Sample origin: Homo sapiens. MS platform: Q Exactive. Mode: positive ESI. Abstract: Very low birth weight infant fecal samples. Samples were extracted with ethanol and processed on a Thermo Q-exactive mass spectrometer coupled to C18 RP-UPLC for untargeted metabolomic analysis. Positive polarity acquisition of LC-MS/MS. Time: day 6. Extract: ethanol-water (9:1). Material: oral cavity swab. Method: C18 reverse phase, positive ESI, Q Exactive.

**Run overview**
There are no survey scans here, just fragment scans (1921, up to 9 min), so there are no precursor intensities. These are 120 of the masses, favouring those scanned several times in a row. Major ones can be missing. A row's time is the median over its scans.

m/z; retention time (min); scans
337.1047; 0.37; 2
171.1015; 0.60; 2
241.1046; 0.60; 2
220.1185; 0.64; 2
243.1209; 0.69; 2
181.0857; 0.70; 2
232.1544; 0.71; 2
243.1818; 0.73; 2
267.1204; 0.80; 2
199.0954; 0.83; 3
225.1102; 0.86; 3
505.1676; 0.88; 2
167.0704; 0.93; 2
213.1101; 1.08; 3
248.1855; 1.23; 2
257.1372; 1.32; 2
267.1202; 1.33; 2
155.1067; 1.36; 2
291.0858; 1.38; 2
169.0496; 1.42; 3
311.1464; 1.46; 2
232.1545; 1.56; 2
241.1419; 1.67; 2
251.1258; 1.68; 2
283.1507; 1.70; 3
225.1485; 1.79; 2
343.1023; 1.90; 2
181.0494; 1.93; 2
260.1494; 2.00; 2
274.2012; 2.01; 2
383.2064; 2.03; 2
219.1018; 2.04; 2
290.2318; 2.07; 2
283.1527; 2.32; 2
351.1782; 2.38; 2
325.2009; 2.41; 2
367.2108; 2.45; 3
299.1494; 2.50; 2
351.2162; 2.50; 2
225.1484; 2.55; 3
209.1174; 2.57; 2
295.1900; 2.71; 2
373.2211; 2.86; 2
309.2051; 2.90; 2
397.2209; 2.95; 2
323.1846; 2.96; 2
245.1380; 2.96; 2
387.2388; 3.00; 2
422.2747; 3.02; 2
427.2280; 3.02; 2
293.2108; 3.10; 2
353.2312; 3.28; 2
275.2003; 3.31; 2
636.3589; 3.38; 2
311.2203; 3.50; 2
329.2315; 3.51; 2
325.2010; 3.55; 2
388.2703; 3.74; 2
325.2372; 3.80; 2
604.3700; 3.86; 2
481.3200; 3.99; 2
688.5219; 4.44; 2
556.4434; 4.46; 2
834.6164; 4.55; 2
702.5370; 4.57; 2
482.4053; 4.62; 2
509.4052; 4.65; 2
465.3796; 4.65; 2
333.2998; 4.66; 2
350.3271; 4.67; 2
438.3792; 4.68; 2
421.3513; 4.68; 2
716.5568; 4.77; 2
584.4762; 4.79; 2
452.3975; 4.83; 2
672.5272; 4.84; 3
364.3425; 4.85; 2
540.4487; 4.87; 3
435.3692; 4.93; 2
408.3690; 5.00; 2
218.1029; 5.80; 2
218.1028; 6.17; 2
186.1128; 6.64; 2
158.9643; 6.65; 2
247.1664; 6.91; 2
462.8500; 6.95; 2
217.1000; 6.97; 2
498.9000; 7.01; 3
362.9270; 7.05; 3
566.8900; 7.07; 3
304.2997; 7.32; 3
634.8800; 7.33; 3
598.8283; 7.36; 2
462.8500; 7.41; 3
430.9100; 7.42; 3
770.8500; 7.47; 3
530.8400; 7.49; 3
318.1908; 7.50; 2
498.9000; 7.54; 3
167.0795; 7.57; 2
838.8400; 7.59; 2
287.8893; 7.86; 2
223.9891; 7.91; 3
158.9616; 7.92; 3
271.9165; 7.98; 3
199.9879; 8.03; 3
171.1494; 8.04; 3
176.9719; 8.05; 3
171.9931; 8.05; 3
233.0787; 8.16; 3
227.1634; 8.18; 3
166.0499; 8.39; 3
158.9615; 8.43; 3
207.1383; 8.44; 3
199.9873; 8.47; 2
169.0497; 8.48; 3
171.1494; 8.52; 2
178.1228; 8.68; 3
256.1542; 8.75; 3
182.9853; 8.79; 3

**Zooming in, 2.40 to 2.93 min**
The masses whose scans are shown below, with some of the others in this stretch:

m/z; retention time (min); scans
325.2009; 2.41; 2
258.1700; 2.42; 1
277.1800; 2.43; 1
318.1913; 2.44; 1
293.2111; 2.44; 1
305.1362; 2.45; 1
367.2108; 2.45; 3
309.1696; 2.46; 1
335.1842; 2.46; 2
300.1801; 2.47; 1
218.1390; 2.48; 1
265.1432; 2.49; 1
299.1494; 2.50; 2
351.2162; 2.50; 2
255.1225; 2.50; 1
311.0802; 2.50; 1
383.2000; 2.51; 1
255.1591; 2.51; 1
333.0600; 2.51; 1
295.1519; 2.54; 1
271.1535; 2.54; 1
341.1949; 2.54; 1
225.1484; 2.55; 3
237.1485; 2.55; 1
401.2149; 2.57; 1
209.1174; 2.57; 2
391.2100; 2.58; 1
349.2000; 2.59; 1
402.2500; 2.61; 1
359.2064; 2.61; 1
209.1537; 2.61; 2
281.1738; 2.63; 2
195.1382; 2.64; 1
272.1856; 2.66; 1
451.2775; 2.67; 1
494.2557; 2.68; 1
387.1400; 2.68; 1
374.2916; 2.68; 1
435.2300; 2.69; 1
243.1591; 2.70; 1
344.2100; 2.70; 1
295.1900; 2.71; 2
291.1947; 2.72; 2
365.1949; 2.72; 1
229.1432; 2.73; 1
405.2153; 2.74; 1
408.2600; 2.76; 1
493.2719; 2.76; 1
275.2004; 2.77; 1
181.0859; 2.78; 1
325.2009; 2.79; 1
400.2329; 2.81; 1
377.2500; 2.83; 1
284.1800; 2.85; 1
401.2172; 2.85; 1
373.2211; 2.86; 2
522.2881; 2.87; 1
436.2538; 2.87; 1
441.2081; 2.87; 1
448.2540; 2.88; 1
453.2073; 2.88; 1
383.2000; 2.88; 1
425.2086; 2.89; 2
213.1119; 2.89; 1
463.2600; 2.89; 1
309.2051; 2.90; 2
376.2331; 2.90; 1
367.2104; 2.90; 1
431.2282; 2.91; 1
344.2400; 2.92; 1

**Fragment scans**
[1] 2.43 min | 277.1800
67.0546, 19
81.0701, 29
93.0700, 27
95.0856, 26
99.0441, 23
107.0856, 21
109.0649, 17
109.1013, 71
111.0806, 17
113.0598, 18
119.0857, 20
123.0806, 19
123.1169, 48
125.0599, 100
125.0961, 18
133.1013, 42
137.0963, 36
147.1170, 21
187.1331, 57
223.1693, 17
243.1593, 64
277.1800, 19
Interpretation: Ion formula C17H25O3+; adduct and structure open.
Annotated peaks: m/z 277.1800 C17H25O3+ (precursor); m/z 223.1693 C14H23O2+ (C3H2O lost); m/z 187.1331 C10H19O3+ (C7H6 lost); m/z 147.1170 C11H15+; m/z 137.0963 C9H13O+; m/z 133.1013 C10H13+; m/z 125.0961 C8H13O+; m/z 125.0599 C7H9O2+; m/z 123.1169 C9H15+; m/z 119.0857 C9H11+; m/z 113.0598 C6H9O2+; m/z 111.0806 C7H11O+; m/z 109.1013 C8H13+; m/z 109.0649 C7H9O+; m/z 107.0856 C8H11+; m/z 99.0441 C5H7O2+; m/z 95.0856 C7H11+; m/z 93.0700 C7H9+; m/z 81.0701 C6H9+; m/z 67.0546 C5H7+

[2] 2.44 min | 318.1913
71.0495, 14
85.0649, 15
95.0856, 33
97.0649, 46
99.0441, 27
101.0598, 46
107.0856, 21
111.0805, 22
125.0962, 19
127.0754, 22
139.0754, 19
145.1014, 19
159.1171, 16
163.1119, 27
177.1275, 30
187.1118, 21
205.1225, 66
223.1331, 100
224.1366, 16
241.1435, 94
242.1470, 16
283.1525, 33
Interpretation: Ion C15H28NO6+, likely [M+NH4]+ of C15H24O6; structure open.
Annotated peaks: m/z 241.1435 C13H21O4+ (C2H7NO2 lost); m/z 223.1331 C13H19O3+; m/z 205.1225 C13H17O2+; m/z 187.1118 C13H15O+; m/z 177.1275 C12H17O+; m/z 163.1119 C11H15O+; m/z 159.1171 C12H15+; m/z 145.1014 C11H13+; m/z 139.0754 C8H11O2+; m/z 127.0754 C7H11O2+; m/z 125.0962 C8H13O+; m/z 111.0805 C7H11O+; m/z 107.0856 C8H11+; m/z 101.0598 C5H9O2+; m/z 99.0441 C5H7O2+; m/z 97.0649 C6H9O+; m/z 95.0856 C7H11+; m/z 85.0649 C5H9O+; m/z 71.0495 C4H7O+

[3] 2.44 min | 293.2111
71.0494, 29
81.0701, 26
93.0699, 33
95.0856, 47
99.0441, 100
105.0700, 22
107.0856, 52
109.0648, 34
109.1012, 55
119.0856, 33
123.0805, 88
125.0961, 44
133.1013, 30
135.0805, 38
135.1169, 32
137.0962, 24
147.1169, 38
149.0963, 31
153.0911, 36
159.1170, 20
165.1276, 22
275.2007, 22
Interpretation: Ion formula C18H29O3+; adduct and structure open.
Annotated peaks: m/z 275.2007 C18H27O2+ (H2O lost); m/z 165.1276 C11H17O+; m/z 159.1170 C12H15+; m/z 153.0911 C9H13O2+; m/z 149.0963 C10H13O+; m/z 147.1169 C11H15+; m/z 137.0962 C9H13O+; m/z 135.1169 C10H15+; m/z 135.0805 C9H11O+; m/z 133.1013 C10H13+; m/z 125.0961 C8H13O+; m/z 119.0856 C9H11+; m/z 109.1012 C8H13+; m/z 109.0648 C7H9O+; m/z 107.0856 C8H11+; m/z 105.0700 C8H9+; m/z 99.0441 C5H7O2+; m/z 95.0856 C7H11+; m/z 93.0699 C7H9+; m/z 81.0701 C6H9+; m/z 71.0494 C4H7O+

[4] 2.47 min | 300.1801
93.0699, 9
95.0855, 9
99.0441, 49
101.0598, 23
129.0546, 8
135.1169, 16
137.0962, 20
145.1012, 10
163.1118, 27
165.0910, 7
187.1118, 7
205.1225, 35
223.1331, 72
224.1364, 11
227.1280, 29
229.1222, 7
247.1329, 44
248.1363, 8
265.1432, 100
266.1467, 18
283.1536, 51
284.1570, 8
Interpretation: Ion C15H26NO5+, likely [M+NH4]+ of C15H22O5; structure open.
Annotated peaks: m/z 283.1536 C15H23O5+ (NH3 lost); m/z 265.1432 C15H21O4+ (H2O + NH3 lost); m/z 247.1329 C15H19O3+ (2 H2O + NH3 lost); m/z 229.1222 C15H17O2+; m/z 227.1280 C12H19O4+ (C3H7NO lost); m/z 223.1331 C13H19O3+ (C2H7NO2 lost); m/z 205.1225 C13H17O2+; m/z 187.1118 C13H15O+; m/z 165.0910 C10H13O2+; m/z 163.1118 C11H15O+; m/z 145.1012 C11H13+; m/z 137.0962 C9H13O+; m/z 135.1169 C10H15+; m/z 129.0546 C6H9O3+; m/z 101.0598 C5H9O2+; m/z 99.0441 C5H7O2+; m/z 95.0855 C7H11+; m/z 93.0699 C7H9+

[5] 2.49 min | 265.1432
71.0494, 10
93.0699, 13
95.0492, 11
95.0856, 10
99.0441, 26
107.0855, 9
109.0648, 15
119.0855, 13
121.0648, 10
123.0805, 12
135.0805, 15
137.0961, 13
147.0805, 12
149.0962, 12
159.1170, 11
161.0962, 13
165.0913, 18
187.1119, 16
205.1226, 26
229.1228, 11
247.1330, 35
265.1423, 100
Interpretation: Comes out with scan 4, and the two masses fit one molecule, C15H22O5, as [M+NH4]+ there and [M+H-H2O]+ here. So this ion is probably C15H21O4+.
Annotated peaks: m/z 265.1423 C15H21O4+ (precursor); m/z 247.1330 C15H19O3+ (H2O lost); m/z 229.1228 C15H17O2+ (2 H2O lost); m/z 205.1226 C13H17O2+ (C2H4O2 lost); m/z 187.1119 C13H15O+ (C2H6O3 lost); m/z 165.0913 C10H13O2+; m/z 161.0962 C11H13O+; m/z 159.1170 C12H15+; m/z 149.0962 C10H13O+; m/z 147.0805 C10H11O+; m/z 137.0961 C9H13O+; m/z 135.0805 C9H11O+; m/z 121.0648 C8H9O+; m/z 119.0855 C9H11+; m/z 109.0648 C7H9O+; m/z 107.0855 C8H11+; m/z 99.0441 C5H7O2+; m/z 95.0856 C7H11+; m/z 95.0492 C6H7O+; m/z 93.0699 C7H9+; m/z 71.0494 C4H7O+

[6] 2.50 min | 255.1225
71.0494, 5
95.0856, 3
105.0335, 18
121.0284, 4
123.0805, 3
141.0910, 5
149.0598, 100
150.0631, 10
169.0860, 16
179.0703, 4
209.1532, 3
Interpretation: [M+H]+ of C13H18O5; best candidate, uncertain: 2-[2-(2-hydroxyethoxy)ethoxy]ethyl benzoate, O=C(OCCOCCOCCO)c1ccccc1.
Annotated peaks: m/z 169.0860 C9H13O3+ (C4H6O2 lost); m/z 149.0598 C9H9O2+; m/z 141.0910 C8H13O2+; m/z 121.0284 C7H5O2+; m/z 105.0335 C7H5O+; m/z 71.0494 C4H7O+
Possible structures for C13H18O5 [M+H]+ (probability): 2-[2-(2-hydroxyethoxy)ethoxy]ethyl benzoate, O=C(OCCOCCOCCO)c1ccccc1, p=62%; other, p=38%

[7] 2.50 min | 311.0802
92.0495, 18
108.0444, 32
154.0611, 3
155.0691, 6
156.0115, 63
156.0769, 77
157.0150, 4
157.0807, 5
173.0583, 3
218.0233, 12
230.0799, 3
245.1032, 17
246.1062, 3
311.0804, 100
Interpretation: Sulfadimethoxine, C12H14N4O4S, [M+H]+, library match (level 2). SMILES COc1cc(NS(=O)(=O)c2ccc(N)cc2)nc(OC)n1 Ambiguous: Sulfadoxine (COc1ncnc(NS(=O)(=O)c2ccc(N)cc2)c1OC) fits too.
Annotated peaks: m/z 311.0804 C12H15N4O4S+ (precursor); m/z 245.1032 C12H13N4O2+ (H2O2S lost); m/z 218.0233 C6H8N3O4S+ (C6H7N lost); m/z 156.0769 C6H10N3O2+; m/z 156.0115 C6H6NO2S+; m/z 154.0611 C6H8N3O2+; m/z 108.0444 C6H6NO+; m/z 92.0495 C6H6N+

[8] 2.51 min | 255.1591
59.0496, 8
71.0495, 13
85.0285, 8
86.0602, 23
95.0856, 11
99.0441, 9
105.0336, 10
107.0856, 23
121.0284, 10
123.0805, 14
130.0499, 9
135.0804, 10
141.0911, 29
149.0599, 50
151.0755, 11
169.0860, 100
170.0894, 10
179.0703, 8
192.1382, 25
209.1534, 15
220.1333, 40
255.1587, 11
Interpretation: Ion C14H23O4+, likely [M+H]+ of C14H22O4; structure open.
Annotated peaks: m/z 255.1587 C14H23O4+ (precursor); m/z 209.1534 C13H21O2+ (CH2O2 lost); m/z 169.0860 C9H13O3+ (C5H10O lost); m/z 151.0755 C9H11O2+; m/z 141.0911 C8H13O2+; m/z 135.0804 C9H11O+; m/z 121.0284 C7H5O2+; m/z 107.0856 C8H11+; m/z 105.0336 C7H5O+; m/z 99.0441 C5H7O2+; m/z 95.0856 C7H11+; m/z 85.0285 C4H5O2+; m/z 71.0495 C4H7O+; m/z 59.0496 C3H7O+

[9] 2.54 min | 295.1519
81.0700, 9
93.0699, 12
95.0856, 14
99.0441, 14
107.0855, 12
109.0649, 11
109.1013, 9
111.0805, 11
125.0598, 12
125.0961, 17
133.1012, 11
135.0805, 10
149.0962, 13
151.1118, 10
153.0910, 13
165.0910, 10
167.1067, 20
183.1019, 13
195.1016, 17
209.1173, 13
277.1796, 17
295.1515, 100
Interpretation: Ion formula C14H24NaO5+; adduct and structure open. Another ion of the same compound would help confirm this.
Annotated peaks: m/z 295.1515 C14H24NaO5+ (precursor); m/z 209.1173 C12H17O3+; m/z 195.1016 C11H15O3+; m/z 183.1019 C10H15O3+; m/z 167.1067 C10H15O2+; m/z 165.0910 C10H13O2+; m/z 153.0910 C9H13O2+; m/z 151.1118 C10H15O+; m/z 149.0962 C10H13O+; m/z 135.0805 C9H11O+; m/z 133.1012 C10H13+; m/z 125.0961 C8H13O+; m/z 125.0598 C7H9O2+; m/z 111.0805 C7H11O+; m/z 109.1013 C8H13+; m/z 109.0649 C7H9O+; m/z 107.0855 C8H11+; m/z 99.0441 C5H7O2+; m/z 95.0856 C7H11+; m/z 93.0699 C7H9+; m/z 81.0700 C6H9+

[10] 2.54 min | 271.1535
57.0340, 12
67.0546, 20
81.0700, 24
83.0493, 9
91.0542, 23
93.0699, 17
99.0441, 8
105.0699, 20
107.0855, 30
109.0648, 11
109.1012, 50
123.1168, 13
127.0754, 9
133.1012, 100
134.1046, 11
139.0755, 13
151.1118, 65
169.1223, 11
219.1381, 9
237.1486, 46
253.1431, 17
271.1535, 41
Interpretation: Ion formula C14H23O5+; adduct and structure open.
Annotated peaks: m/z 271.1535 C14H23O5+ (precursor); m/z 253.1431 C14H21O4+ (H2O lost); m/z 169.1223 C10H17O2+; m/z 151.1118 C10H15O+; m/z 139.0755 C8H11O2+; m/z 133.1012 C10H13+; m/z 127.0754 C7H11O2+; m/z 123.1168 C9H15+; m/z 109.1012 C8H13+; m/z 109.0648 C7H9O+; m/z 107.0855 C8H11+; m/z 105.0699 C8H9+; m/z 99.0441 C5H7O2+; m/z 93.0699 C7H9+; m/z 91.0542 C7H7+; m/z 83.0493 C5H7O+; m/z 81.0700 C6H9+; m/z 67.0546 C5H7+; m/z 57.0340 C3H5O+

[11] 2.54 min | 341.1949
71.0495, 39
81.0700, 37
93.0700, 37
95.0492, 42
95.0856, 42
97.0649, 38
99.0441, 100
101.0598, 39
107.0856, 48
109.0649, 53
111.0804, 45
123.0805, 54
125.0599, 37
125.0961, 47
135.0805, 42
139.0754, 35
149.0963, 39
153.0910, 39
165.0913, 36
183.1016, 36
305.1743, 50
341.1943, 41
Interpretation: Ion formula C18H29O6+; adduct and structure open. Another ion of the same compound would help confirm this.
Annotated peaks: m/z 341.1943 C18H29O6+ (precursor); m/z 305.1743 C18H25O4+ (2 H2O lost); m/z 183.1016 C10H15O3+; m/z 165.0913 C10H13O2+; m/z 153.0910 C9H13O2+; m/z 149.0963 C10H13O+; m/z 139.0754 C8H11O2+; m/z 135.0805 C9H11O+; m/z 125.0961 C8H13O+; m/z 125.0599 C7H9O2+; m/z 111.0804 C7H11O+; m/z 109.0649 C7H9O+; m/z 107.0856 C8H11+; m/z 101.0598 C5H9O2+; m/z 99.0441 C5H7O2+; m/z 97.0649 C6H9O+; m/z 95.0856 C7H11+; m/z 95.0492 C6H7O+; m/z 93.0700 C7H9+; m/z 81.0700 C6H9+; m/z 71.0495 C4H7O+

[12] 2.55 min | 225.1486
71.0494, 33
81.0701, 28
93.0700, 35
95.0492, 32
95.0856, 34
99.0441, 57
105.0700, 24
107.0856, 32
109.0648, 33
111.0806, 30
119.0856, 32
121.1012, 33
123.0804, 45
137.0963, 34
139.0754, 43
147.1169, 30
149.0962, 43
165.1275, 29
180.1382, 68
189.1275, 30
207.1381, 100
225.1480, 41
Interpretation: Ion C13H21O3+, likely [M+H]+ of C13H20O3; structure open.
Annotated peaks: m/z 225.1480 C13H21O3+ (precursor); m/z 207.1381 C13H19O2+ (H2O lost); m/z 189.1275 C13H17O+ (2 H2O lost); m/z 165.1275 C11H17O+ (C2H4O2 lost); m/z 149.0962 C10H13O+ (C3H8O2 lost); m/z 147.1169 C11H15+ (C2H6O3 lost); m/z 139.0754 C8H11O2+ (C5H10O lost); m/z 137.0963 C9H13O+ (C4H8O2 lost); m/z 121.1012 C9H13+; m/z 119.0856 C9H11+; m/z 111.0806 C7H11O+; m/z 109.0648 C7H9O+; m/z 107.0856 C8H11+; m/z 105.0700 C8H9+; m/z 99.0441 C5H7O2+; m/z 95.0856 C7H11+; m/z 95.0492 C6H7O+; m/z 93.0700 C7H9+; m/z 81.0701 C6H9+; m/z 71.0494 C4H7O+

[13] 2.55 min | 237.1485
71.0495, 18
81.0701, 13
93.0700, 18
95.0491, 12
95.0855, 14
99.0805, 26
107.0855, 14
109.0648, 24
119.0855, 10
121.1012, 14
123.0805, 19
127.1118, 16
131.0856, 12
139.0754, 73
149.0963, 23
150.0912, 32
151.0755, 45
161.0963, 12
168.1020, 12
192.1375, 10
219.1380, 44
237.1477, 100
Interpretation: Comes out with scan 8, and together they fit one molecule, C14H22O4, as [M+H]+ there and [M+H-H2O]+ here. That would make the ion C14H21O3+.
Annotated peaks: m/z 237.1477 C14H21O3+ (precursor); m/z 219.1380 C14H19O2+ (H2O lost); m/z 161.0963 C11H13O+ (C3H8O2 lost); m/z 151.0755 C9H11O2+ (C5H10O lost); m/z 149.0963 C10H13O+ (C4H8O2 lost); m/z 139.0754 C8H11O2+ (C6H10O lost); m/z 131.0856 C10H11+; m/z 127.1118 C8H15O+; m/z 121.1012 C9H13+; m/z 119.0855 C9H11+; m/z 109.0648 C7H9O+; m/z 107.0855 C8H11+; m/z 99.0805 C6H11O+; m/z 95.0855 C7H11+; m/z 95.0491 C6H7O+; m/z 93.0700 C7H9+; m/z 81.0701 C6H9+; m/z 71.0495 C4H7O+

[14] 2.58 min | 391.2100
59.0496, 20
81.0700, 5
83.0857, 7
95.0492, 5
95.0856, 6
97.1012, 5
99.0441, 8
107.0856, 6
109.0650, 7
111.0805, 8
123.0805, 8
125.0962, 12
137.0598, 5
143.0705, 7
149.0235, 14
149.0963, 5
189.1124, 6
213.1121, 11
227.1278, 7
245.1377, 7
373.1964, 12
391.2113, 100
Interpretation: Tentative composition C22H31O6+. A better scan would help confirm this.
Annotated peaks: m/z 391.2113 C22H31O6+ (precursor); m/z 245.1377 C12H21O5+; m/z 227.1278 C12H19O4+; m/z 213.1121 C11H17O4+; m/z 189.1124 C9H17O4+; m/z 149.0963 C10H13O+; m/z 149.0235 C8H5O3+; m/z 143.0705 C7H11O3+; m/z 137.0598 C8H9O2+; m/z 125.0962 C8H13O+; m/z 111.0805 C7H11O+; m/z 109.0650 C7H9O+; m/z 107.0856 C8H11+; m/z 99.0441 C5H7O2+; m/z 97.1012 C7H13+; m/z 95.0856 C7H11+; m/z 95.0492 C6H7O+; m/z 83.0857 C6H11+; m/z 81.0700 C6H9+; m/z 59.0496 C3H7O+

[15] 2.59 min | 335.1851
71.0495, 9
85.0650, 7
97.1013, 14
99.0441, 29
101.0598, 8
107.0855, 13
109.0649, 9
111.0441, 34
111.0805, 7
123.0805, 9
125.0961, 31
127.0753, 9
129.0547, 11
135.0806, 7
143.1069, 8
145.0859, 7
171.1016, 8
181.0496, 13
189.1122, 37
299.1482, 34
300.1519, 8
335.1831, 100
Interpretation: Low-mass fragments fit 145.0859 C7H13O3+, 143.1069 C8H15O2+, 135.0806 C9H11O+, 129.0547 C6H9O3+, 127.0753 C7H11O2+, 125.0961 C8H13O+, 111.0805 C7H11O+, 111.0441 C6H7O2+, 109.0649 C7H9O+, 107.0855 C8H11+, 101.0598 C5H9O2+, 99.0441 C5H7O2+, 97.1013 C7H13+, 85.0650 C5H9O+, 71.0495 C4H7O+. Formula: undetermined. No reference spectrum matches.

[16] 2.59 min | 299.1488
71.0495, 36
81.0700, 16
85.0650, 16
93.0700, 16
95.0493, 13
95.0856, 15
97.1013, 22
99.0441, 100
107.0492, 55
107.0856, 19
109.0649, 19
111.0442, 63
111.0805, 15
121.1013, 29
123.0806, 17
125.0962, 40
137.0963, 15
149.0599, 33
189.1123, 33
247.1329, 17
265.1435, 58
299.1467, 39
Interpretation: Ion formula C15H23O6+; adduct and structure open.
Annotated peaks: m/z 299.1467 C15H23O6+ (precursor); m/z 189.1123 C9H17O4+; m/z 149.0599 C9H9O2+; m/z 137.0963 C9H13O+; m/z 125.0962 C8H13O+; m/z 121.1013 C9H13+; m/z 111.0805 C7H11O+; m/z 111.0442 C6H7O2+; m/z 109.0649 C7H9O+; m/z 107.0856 C8H11+; m/z 107.0492 C7H7O+; m/z 99.0441 C5H7O2+; m/z 97.1013 C7H13+; m/z 95.0856 C7H11+; m/z 95.0493 C6H7O+; m/z 93.0700 C7H9+; m/z 85.0650 C5H9O+; m/z 81.0700 C6H9+; m/z 71.0495 C4H7O+

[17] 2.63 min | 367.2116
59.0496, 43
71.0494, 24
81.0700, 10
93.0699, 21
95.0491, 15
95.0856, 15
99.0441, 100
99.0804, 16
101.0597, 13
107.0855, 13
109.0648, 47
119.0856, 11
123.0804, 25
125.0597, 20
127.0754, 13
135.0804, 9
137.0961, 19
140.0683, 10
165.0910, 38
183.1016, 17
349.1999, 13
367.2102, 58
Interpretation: Ion formula C20H31O6+; adduct and structure open. A better scan would help confirm this.
Annotated peaks: m/z 367.2102 C20H31O6+ (precursor); m/z 349.1999 C20H29O5+ (H2O lost); m/z 183.1016 C10H15O3+; m/z 165.0910 C10H13O2+; m/z 137.0961 C9H13O+; m/z 135.0804 C9H11O+; m/z 127.0754 C7H11O2+; m/z 125.0597 C7H9O2+; m/z 119.0856 C9H11+; m/z 109.0648 C7H9O+; m/z 107.0855 C8H11+; m/z 101.0597 C5H9O2+; m/z 99.0804 C6H11O+; m/z 99.0441 C5H7O2+; m/z 95.0856 C7H11+; m/z 95.0491 C6H7O+; m/z 93.0699 C7H9+; m/z 81.0700 C6H9+; m/z 71.0494 C4H7O+; m/z 59.0496 C3H7O+

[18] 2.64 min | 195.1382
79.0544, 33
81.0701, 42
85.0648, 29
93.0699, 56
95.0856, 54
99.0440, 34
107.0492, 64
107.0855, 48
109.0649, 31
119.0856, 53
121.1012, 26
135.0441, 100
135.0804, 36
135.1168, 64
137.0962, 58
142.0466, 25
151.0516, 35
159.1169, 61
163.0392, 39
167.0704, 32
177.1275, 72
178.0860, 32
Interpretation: Ion C12H19O2+, likely [M+H]+ of C12H18O2; structure open.
Annotated peaks: m/z 177.1275 C12H17O+ (H2O lost); m/z 159.1169 C12H15+ (2 H2O lost); m/z 137.0962 C9H13O+ (C3H6O lost); m/z 135.1168 C10H15+ (C2H4O2 lost); m/z 135.0804 C9H11O+ (C3H8O lost); m/z 121.1012 C9H13+ (C3H6O2 lost); m/z 119.0856 C9H11+ (C3H8O2 lost); m/z 109.0649 C7H9O+ (C5H10O lost); m/z 107.0855 C8H11+ (C4H8O2 lost); m/z 107.0492 C7H7O+ (C5H12O lost); m/z 99.0440 C5H7O2+ (C7H12 lost); m/z 95.0856 C7H11+; m/z 93.0699 C7H9+; m/z 85.0648 C5H9O+; m/z 81.0701 C6H9+; m/z 79.0544 C6H7+
Possible structures for C12H18O2 [M+H]+ (probability): C=C(C)C1CC=C(C)C(OC(C)=O)C1, p=12%; 4-ethenyldeca-3,5,7-triene-2,9-diol, C=CC(C=CC=CC(C)O)=CC(C)O, p=4%; other, p=84%

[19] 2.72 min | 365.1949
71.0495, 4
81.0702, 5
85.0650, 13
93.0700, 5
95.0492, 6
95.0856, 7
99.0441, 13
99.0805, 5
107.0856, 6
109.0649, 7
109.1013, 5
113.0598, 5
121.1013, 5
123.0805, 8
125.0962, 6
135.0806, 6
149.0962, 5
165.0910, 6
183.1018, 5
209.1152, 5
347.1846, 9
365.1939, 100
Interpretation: Neutral losses: H2O to 347.1846. Formula candidates: C20H29O6+ 0.90. If right, neutral C20H28O6, [M+H]+. Assuming C20H29O6+: fragment formulas: 347.1846 C20H27O5+, 183.1018 C10H15O3+, 165.0910 C10H13O2+, 149.0962 C10H13O+, 135.0806 C9H11O+, 125.0962 C8H13O+, 121.1013 C9H13+, 113.0598 C6H9O2+, 109.1013 C8H13+, 109.0649 C7H9O+, 107.0856 C8H11+, 99.0805 C6H11O+, 99.0441 C5H7O2+, 95.0856 C7H11+, 95.0492 C6H7O+, 93.0700 C7H9+, 85.0650 C5H9O+, 81.0702 C6H9+, 71.0495 C4H7O+. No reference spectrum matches.

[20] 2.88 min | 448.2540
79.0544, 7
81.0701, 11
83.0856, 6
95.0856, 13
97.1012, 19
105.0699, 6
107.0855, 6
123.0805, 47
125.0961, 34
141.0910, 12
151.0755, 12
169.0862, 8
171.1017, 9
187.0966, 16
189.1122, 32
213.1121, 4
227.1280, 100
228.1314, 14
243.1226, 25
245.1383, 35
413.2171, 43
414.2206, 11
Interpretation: Tentative composition C21H38NO9+.
Annotated peaks: m/z 413.2171 C21H33O8+ (H2O + NH3 lost); m/z 245.1383 C12H21O5+; m/z 243.1226 C12H19O5+; m/z 227.1280 C12H19O4+; m/z 213.1121 C11H17O4+; m/z 189.1122 C9H17O4+; m/z 187.0966 C9H15O4+; m/z 171.1017 C9H15O3+; m/z 169.0862 C9H13O3+; m/z 151.0755 C9H11O2+; m/z 141.0910 C8H13O2+; m/z 125.0961 C8H13O+; m/z 107.0855 C8H11+; m/z 105.0699 C8H9+; m/z 97.1012 C7H13+; m/z 95.0856 C7H11+; m/z 83.0856 C6H11+; m/z 81.0701 C6H9+; m/z 79.0544 C6H7+

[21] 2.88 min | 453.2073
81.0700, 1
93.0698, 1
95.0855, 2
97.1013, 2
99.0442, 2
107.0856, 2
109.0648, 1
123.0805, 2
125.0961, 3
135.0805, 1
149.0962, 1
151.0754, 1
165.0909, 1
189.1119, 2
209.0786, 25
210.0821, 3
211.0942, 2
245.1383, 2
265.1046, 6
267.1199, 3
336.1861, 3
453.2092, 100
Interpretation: Ion C21H34NaO9+, likely [M+Na]+ of C21H34O9; structure open.
Annotated peaks: m/z 453.2092 C21H34NaO9+ (precursor); m/z 267.1199 C12H20NaO5+; m/z 265.1046 C12H18NaO5+; m/z 245.1383 C12H21O5+; m/z 211.0942 C9H16NaO4+; m/z 209.0786 C9H14NaO4+; m/z 189.1119 C9H17O4+; m/z 165.0909 C10H13O2+; m/z 151.0754 C9H11O2+; m/z 149.0962 C10H13O+; m/z 135.0805 C9H11O+; m/z 125.0961 C8H13O+; m/z 109.0648 C7H9O+; m/z 107.0856 C8H11+; m/z 99.0442 C5H7O2+; m/z 97.1013 C7H13+; m/z 95.0855 C7H11+; m/z 93.0698 C7H9+; m/z 81.0700 C6H9+

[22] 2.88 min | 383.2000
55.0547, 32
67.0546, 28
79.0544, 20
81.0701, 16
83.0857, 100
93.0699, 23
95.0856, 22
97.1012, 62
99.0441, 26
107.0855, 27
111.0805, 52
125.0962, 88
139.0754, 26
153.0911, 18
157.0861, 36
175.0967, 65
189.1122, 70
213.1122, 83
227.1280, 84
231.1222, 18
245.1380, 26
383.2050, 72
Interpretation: Low-mass fragments fit 157.0861 C8H13O3+, 125.0962 C8H13O+, 111.0805 C7H11O+, 107.0855 C8H11+, 99.0441 C5H7O2+, 97.1012 C7H13+, 95.0856 C7H11+, 93.0699 C7H9+, 83.0857 C6H11+, 81.0701 C6H9+, 79.0544 C6H7+, 67.0546 C5H7+, 55.0547 C4H7+. Formula candidates: C19H31N2O4S+ 0.37. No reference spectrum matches.

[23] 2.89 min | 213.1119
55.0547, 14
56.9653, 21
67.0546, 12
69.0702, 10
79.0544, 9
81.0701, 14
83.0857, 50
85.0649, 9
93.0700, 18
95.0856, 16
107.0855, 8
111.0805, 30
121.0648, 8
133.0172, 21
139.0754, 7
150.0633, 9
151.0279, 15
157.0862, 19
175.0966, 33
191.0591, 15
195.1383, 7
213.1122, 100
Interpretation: Ion C11H17O4+, likely [M+H]+ of C11H16O4; structure open.
Annotated peaks: m/z 213.1122 C11H17O4+ (precursor); m/z 175.0966 C8H15O4+ (C3H2 lost); m/z 157.0862 C8H13O3+ (C3H4O lost); m/z 139.0754 C8H11O2+ (C3H6O2 lost); m/z 121.0648 C8H9O+ (C3H8O3 lost); m/z 111.0805 C7H11O+; m/z 107.0855 C8H11+; m/z 95.0856 C7H11+; m/z 93.0700 C7H9+; m/z 85.0649 C5H9O+; m/z 83.0857 C6H11+; m/z 81.0701 C6H9+; m/z 79.0544 C6H7+; m/z 69.0702 C5H9+; m/z 67.0546 C5H7+; m/z 55.0547 C4H7+
Possible structures for C11H16O4 [M+H]+ (probability): 8-oxo-8-prop-2-ynoxyoctanoic acid, C#CCOC(=O)CCCCCCC(=O)O, p=26%; other, p=74%

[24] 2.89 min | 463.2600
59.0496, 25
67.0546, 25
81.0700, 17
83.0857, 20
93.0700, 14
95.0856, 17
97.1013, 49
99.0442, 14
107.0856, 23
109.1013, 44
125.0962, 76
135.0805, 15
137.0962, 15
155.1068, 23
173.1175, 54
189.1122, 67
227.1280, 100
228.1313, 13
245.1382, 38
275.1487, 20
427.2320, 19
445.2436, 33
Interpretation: Low-mass fragments fit 173.1175 C9H17O3+, 155.1068 C9H15O2+, 137.0962 C9H13O+, 135.0805 C9H11O+, 125.0962 C8H13O+, 109.1013 C8H13+, 107.0856 C8H11+, 99.0442 C5H7O2+, 97.1013 C7H13+, 95.0856 C7H11+, 93.0700 C7H9+, 83.0857 C6H11+, 81.0700 C6H9+, 67.0546 C5H7+, 59.0496 C3H7O+. Formula: undetermined. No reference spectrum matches.

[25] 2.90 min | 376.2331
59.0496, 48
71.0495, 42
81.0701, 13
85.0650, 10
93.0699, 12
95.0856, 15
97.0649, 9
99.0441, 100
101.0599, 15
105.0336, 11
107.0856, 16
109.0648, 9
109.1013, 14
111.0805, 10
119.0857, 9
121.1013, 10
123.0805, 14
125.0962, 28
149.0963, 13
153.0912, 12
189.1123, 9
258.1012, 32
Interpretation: Ion C18H34NO7+, likely [M+NH4]+ of C18H30O7; structure open. A better scan would help confirm this.
Annotated peaks: m/z 189.1123 C9H17O4+; m/z 153.0912 C9H13O2+; m/z 149.0963 C10H13O+; m/z 125.0962 C8H13O+; m/z 121.1013 C9H13+; m/z 119.0857 C9H11+; m/z 111.0805 C7H11O+; m/z 109.1013 C8H13+; m/z 109.0648 C7H9O+; m/z 107.0856 C8H11+; m/z 105.0336 C7H5O+; m/z 101.0599 C5H9O2+; m/z 99.0441 C5H7O2+; m/z 97.0649 C6H9O+; m/z 95.0856 C7H11+; m/z 93.0699 C7H9+; m/z 85.0650 C5H9O+; m/z 81.0701 C6H9+; m/z 71.0495 C4H7O+; m/z 59.0496 C3H7O+

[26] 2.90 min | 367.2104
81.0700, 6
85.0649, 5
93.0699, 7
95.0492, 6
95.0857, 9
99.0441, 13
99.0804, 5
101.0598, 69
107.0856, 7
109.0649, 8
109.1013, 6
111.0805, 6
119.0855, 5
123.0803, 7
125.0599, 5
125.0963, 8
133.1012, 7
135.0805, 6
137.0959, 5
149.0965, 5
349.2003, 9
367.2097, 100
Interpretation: Ion C18H32NaO6+, likely [M+Na]+ of C18H32O6; structure open. Another ion of the same compound would help confirm this.
Annotated peaks: m/z 367.2097 C18H32NaO6+ (precursor); m/z 349.2003 C18H30NaO5+ (H2O lost); m/z 149.0965 C10H13O+; m/z 137.0959 C9H13O+; m/z 135.0805 C9H11O+; m/z 133.1012 C10H13+; m/z 125.0963 C8H13O+; m/z 125.0599 C7H9O2+; m/z 119.0855 C9H11+; m/z 111.0805 C7H11O+; m/z 109.1013 C8H13+; m/z 109.0649 C7H9O+; m/z 107.0856 C8H11+; m/z 101.0598 C5H9O2+; m/z 99.0804 C6H11O+; m/z 99.0441 C5H7O2+; m/z 95.0857 C7H11+; m/z 95.0492 C6H7O+; m/z 93.0699 C7H9+; m/z 85.0649 C5H9O+; m/z 81.0700 C6H9+

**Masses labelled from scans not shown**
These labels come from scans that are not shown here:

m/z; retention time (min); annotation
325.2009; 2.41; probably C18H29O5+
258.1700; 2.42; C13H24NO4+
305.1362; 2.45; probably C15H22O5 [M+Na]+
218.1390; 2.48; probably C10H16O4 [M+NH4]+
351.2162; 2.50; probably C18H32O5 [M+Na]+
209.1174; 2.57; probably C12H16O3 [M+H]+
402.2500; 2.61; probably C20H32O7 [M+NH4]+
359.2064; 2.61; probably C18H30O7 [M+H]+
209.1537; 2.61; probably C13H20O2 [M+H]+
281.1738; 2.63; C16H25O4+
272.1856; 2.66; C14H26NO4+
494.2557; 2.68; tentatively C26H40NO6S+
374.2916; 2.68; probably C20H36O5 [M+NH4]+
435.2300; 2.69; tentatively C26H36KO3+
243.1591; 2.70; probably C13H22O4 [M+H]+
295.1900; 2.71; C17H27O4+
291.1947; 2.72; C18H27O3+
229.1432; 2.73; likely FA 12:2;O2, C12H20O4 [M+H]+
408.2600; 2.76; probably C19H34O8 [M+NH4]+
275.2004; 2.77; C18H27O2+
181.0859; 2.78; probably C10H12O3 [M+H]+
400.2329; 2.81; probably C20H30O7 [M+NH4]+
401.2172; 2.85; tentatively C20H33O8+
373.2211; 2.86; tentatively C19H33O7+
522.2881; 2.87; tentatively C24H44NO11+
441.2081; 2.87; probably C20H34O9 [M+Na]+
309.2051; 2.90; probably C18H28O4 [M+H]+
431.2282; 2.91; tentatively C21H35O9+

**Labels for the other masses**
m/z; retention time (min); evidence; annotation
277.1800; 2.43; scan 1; C17H25O3+
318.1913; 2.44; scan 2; probably C15H24O6 [M+NH4]+
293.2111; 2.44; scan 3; C18H29O3+
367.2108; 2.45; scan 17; probably C20H31O6+
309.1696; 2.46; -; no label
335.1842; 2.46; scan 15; no label
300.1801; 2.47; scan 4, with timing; probably [M+NH4]+ of the molecule that gives 305.1362 (C15H22O5)
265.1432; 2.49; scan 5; C15H21O4+
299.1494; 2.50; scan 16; C15H23O6+
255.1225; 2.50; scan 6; tentatively 2-[2-(2-hydroxyethoxy)ethoxy]ethyl benzoate, C13H18O5 [M+H]+, usually a lab contaminant
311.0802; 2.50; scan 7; putatively Sulfadimethoxine or an isomer, C12H14N4O4S [M+H]+, often an added standard
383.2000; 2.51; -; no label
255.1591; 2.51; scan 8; probably C14H22O4 [M+H]+
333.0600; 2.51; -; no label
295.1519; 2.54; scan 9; probably C14H24NaO5+
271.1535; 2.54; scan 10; C14H23O5+
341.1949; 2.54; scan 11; probably C18H29O6+
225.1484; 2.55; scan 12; probably C13H20O3 [M+H]+
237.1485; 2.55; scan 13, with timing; probably [M+H-H2O]+ of the molecule that gives 255.1591 (C14H22O4)
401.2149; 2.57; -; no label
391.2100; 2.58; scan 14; tentatively C22H31O6+
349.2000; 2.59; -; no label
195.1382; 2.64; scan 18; probably C12H18O2 [M+H]+
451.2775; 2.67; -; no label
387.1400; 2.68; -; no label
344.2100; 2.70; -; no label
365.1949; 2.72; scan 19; no label
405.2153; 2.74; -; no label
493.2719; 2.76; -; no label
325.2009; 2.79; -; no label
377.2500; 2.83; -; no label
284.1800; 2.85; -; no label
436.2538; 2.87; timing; probably [M+NH4]+ of the molecule that gives 441.2081 (C20H34O9)
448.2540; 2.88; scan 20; tentatively C21H38NO9+
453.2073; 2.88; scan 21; probably C21H34O9 [M+Na]+
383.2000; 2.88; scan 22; no label
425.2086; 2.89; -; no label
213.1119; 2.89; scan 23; probably C11H16O4 [M+H]+
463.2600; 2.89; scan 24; no label
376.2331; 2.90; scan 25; probably C18H30O7 [M+NH4]+
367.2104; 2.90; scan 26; probably C18H32O6 [M+Na]+
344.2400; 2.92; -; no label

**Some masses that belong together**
- At 2.45 min, 2 masses probably come from one molecule, C15H22O5: 305.1362 [M+Na]+ and 300.1801 [M+NH4]+.
- At 2.51 min, 2 masses probably come from one molecule, C14H22O4: 255.1591 [M+H]+ and 237.1485 [M+H-H2O]+.
- At 2.87 min, 2 masses probably come from one molecule, C20H34O9: 441.2081 [M+Na]+ and 436.2538 [M+NH4]+.